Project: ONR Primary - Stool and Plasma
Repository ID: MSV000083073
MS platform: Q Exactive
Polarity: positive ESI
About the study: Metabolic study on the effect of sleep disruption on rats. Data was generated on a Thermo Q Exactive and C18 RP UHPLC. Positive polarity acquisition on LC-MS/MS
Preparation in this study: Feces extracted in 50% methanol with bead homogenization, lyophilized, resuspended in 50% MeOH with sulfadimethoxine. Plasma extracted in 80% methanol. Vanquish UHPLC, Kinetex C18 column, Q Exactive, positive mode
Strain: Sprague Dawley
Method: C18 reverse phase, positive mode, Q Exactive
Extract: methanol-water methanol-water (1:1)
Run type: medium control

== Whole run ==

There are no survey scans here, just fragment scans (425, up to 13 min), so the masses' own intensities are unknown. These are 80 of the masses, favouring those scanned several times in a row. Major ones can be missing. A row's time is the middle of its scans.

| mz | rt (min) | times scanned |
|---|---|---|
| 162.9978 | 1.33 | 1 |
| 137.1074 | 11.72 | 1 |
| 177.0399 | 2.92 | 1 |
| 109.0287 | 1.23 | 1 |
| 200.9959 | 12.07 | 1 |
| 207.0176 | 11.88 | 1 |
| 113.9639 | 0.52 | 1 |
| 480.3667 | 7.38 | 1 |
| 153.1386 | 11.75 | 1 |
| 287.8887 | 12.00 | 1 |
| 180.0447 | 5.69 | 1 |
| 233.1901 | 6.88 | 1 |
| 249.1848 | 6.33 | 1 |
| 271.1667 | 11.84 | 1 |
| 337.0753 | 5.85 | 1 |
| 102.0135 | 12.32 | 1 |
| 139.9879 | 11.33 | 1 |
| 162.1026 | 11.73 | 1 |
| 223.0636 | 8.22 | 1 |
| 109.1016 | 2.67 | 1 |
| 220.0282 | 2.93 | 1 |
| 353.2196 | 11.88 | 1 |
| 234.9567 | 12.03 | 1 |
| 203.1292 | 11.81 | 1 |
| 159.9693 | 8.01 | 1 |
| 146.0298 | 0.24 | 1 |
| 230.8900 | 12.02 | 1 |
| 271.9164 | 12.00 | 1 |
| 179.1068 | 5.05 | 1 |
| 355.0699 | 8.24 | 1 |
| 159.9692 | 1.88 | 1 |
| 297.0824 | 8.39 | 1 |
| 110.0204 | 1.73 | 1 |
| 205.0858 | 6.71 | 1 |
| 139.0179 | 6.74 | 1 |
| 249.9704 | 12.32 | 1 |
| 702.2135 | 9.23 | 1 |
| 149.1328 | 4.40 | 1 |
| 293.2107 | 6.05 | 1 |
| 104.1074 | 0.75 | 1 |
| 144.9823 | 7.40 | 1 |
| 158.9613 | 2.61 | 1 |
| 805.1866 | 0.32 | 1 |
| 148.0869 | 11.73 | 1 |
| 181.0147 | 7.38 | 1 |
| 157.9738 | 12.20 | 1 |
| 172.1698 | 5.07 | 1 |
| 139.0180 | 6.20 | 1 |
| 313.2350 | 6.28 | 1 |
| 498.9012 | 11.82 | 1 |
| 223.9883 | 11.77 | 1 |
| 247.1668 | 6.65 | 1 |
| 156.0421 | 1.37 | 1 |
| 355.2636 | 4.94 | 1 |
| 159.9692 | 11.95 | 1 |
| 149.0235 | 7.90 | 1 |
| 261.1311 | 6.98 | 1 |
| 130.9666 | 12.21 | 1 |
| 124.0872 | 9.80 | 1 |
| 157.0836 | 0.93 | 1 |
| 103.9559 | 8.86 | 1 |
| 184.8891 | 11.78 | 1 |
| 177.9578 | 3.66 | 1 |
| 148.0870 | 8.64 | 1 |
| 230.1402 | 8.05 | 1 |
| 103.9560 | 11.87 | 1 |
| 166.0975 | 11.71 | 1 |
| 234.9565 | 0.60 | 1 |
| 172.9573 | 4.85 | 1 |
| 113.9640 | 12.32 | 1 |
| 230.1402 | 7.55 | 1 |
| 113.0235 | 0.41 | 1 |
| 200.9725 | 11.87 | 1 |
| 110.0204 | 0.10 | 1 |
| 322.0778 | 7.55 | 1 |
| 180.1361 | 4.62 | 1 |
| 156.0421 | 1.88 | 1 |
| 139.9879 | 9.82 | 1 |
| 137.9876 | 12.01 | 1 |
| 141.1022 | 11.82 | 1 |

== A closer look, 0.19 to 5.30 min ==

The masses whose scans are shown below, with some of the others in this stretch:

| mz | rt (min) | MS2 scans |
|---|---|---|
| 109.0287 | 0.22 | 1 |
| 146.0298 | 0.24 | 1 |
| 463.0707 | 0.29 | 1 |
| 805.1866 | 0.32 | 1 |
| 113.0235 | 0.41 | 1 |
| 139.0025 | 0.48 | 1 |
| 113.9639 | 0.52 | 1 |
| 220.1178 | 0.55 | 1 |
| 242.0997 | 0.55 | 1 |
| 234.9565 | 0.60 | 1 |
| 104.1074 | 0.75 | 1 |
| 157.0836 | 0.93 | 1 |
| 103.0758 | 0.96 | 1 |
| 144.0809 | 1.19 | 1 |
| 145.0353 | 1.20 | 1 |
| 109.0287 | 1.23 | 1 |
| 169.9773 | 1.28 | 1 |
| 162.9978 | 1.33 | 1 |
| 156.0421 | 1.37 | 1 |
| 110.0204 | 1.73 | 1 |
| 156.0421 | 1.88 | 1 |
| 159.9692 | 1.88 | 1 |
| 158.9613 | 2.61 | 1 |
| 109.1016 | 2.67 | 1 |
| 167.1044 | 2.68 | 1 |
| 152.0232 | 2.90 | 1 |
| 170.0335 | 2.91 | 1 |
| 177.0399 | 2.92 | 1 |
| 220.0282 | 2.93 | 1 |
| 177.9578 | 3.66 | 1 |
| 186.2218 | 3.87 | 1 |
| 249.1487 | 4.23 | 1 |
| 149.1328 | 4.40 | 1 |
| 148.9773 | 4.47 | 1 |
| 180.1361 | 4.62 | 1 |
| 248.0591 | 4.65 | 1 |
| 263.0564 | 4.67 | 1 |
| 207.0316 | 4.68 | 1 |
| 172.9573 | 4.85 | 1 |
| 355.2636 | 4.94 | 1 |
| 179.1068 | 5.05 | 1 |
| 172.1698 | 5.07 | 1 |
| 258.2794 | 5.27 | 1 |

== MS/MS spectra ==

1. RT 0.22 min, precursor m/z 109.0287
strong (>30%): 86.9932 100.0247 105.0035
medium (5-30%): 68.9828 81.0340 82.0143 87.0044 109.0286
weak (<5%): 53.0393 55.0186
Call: Ion formula C6H5O2+; adduct and structure open. Much of the strong signal is not assigned to this ion.

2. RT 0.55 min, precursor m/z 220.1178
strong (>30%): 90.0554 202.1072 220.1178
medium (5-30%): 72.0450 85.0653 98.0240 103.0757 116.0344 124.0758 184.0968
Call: [M+H]+ of pantothenic acid (C9H17NO5); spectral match. CC(C)(CO)C(O)C(=O)NCCC(=O)O Regioisomers cannot be ruled out by MS2. Compound class: Organic oxygen compounds > Organooxygen compounds.
Peaks:
m/z 220.1178 C9H18NO5+ (precursor)
m/z 202.1072 C9H16NO4+
m/z 184.0968 C9H14NO3+
m/z 124.0758 C7H10NO+
m/z 116.0344 C4H6NO3+
m/z 103.0757 C5H11O2+
m/z 98.0240 C4H4NO2+
m/z 90.0554 C3H8NO2+
m/z 85.0653 C5H9O+
m/z 72.0450 C3H6NO+

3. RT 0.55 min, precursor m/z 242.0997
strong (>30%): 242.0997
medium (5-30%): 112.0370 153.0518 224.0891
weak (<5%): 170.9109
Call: Elutes with scan 2, and the two masses fit one molecule, C9H17NO5, as [M+H]+ there and [M+Na]+ here. [M+Na]+ of C9H17NO5, probably pantothenic acid, CC(C)(CO)C(O)C(=O)NCCC(=O)O. (p = 0.85).
Chance of each structure for C9H17NO5 [M+Na]+:
pantothenic acid, CC(C)(CO)C(O)C(=O)NCCC(=O)O, p=0.85
other, p=0.15
Peaks:
m/z 242.0997 C9H17NNaO5+ (precursor)
m/z 224.0891 C9H15NNaO4+
m/z 153.0518 C6H10NaO3+
m/z 112.0370 C3H7NNaO2+

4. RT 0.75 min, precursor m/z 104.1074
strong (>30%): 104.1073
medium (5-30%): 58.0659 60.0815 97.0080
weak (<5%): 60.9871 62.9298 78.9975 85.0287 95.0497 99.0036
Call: Ion formula C5H14NO+; adduct and structure open.

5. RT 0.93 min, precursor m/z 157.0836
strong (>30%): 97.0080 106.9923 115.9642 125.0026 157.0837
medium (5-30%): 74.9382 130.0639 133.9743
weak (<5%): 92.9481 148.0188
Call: Best ion formula, uncertain: C6H14NaO3+. The call may need more than this one scan. Much of the strong signal is not assigned to this ion.

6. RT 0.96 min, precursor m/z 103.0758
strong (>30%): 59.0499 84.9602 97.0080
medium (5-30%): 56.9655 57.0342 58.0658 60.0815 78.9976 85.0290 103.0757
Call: Ion formula C5H11O2+; adduct and structure open. Much of the strong signal is not assigned to this ion.

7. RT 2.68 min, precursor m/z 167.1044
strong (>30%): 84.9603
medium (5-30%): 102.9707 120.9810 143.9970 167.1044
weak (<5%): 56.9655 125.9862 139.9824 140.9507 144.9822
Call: Reads as inorganic or metal-containing ion. (p = 0.80)

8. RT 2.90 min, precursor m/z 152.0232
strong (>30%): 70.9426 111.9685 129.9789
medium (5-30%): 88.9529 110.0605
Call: Reads as inorganic or metal-containing ion. (p = 0.65)

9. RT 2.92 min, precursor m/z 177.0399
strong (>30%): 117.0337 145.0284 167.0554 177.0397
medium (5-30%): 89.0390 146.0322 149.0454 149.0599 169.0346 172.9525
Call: Reads as siloxane background ion. A better scan would help confirm this. (p = 0.93)

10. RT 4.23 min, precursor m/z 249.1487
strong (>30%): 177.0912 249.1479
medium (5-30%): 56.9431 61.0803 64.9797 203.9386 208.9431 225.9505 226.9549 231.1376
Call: Ion formula C15H21O3+; adduct and structure open. A better scan would help confirm this.

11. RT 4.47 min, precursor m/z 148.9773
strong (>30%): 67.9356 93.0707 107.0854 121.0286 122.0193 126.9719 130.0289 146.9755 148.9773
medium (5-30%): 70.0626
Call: Reads as inorganic or metal-containing ion. A better scan would help confirm this. (p = 0.73)

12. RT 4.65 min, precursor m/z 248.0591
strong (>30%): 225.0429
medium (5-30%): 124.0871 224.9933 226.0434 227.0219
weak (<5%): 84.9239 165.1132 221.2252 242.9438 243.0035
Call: Reads as siloxane background ion. (p = 0.95)

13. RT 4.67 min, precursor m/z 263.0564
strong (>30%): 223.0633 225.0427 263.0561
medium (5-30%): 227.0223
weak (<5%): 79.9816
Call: Reads as siloxane background ion. (p = 0.95)

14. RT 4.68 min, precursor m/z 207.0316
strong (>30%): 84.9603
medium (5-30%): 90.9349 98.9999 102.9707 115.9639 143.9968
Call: Reads as inorganic or metal-containing ion. (p = 0.80)

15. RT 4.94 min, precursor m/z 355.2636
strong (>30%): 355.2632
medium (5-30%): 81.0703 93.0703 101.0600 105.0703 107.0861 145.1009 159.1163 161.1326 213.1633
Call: Ion C24H35O2+, likely [M+H-2H2O]+ of C24H38O4; structure open. (p = 0.74). Likely class: Steroids and steroid derivatives.
Peaks:
m/z 355.2632 C24H35O2+ (precursor)
m/z 213.1633 C16H21+
m/z 161.1326 C12H17+
m/z 159.1163 C12H15+
m/z 145.1009 C11H13+
m/z 107.0861 C8H11+
m/z 105.0703 C8H9+
m/z 101.0600 C5H9O2+
m/z 93.0703 C7H9+
m/z 81.0703 C6H9+

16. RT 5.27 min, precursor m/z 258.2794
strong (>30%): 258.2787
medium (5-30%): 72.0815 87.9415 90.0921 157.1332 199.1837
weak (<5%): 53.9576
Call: Ion formula C16H36NO+; adduct and structure open.

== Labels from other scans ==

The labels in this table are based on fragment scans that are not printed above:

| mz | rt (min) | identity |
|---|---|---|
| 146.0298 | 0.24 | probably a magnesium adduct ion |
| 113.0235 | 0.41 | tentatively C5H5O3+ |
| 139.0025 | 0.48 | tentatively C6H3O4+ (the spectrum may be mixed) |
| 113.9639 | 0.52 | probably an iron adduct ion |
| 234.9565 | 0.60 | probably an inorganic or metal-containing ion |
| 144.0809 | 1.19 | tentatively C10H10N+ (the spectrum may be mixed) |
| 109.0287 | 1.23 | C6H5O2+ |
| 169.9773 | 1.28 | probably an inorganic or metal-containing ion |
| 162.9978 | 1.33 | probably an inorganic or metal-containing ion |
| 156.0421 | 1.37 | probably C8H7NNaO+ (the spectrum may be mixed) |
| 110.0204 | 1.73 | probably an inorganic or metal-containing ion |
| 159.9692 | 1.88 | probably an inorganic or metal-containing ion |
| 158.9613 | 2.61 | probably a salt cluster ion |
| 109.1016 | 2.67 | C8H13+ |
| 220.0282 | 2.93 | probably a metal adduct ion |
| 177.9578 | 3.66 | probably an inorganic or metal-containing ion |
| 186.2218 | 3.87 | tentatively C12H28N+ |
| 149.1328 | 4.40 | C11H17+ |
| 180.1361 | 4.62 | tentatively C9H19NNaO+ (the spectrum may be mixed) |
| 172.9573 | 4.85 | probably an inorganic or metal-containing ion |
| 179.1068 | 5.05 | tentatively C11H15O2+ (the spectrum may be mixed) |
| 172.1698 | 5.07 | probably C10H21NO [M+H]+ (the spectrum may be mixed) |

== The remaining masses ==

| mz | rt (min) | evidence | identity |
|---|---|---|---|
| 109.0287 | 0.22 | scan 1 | probably C6H5O2+ (the spectrum may be mixed) |
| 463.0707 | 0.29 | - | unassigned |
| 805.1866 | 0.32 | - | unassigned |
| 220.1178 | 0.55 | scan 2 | putatively pantothenic acid, C9H17NO5 [M+H]+ |
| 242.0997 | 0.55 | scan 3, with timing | probably [M+Na]+ of the molecule that gives 220.1178 (putatively pantothenic acid) |
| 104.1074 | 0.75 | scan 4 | probably C5H14NO+ |
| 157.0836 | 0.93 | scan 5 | tentatively C6H14NaO3+ (the spectrum may be mixed) |
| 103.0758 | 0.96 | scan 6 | probably C5H11O2+ (the spectrum may be mixed) |
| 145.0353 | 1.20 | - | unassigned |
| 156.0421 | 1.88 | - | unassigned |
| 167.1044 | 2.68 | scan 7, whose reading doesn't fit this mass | unassigned |
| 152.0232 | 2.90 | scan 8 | probably an inorganic or metal-containing ion |
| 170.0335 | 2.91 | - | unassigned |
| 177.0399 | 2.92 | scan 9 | probably a siloxane background ion |
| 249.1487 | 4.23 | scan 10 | probably C15H21O3+ |
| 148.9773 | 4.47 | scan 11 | probably an inorganic or metal-containing ion |
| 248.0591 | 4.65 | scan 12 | probably a siloxane background ion |
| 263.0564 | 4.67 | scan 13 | probably a siloxane background ion |
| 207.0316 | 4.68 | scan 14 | probably an inorganic or metal-containing ion |
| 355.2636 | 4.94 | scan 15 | probably C24H38O4 [M+H-2H2O]+ |
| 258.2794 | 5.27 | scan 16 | probably C16H36NO+ |

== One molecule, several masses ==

- At 0.55 min, 2 masses probably come from one molecule, putatively pantothenic acid (C9H17NO5): 220.1178 [M+H]+ and 242.0997 [M+Na]+.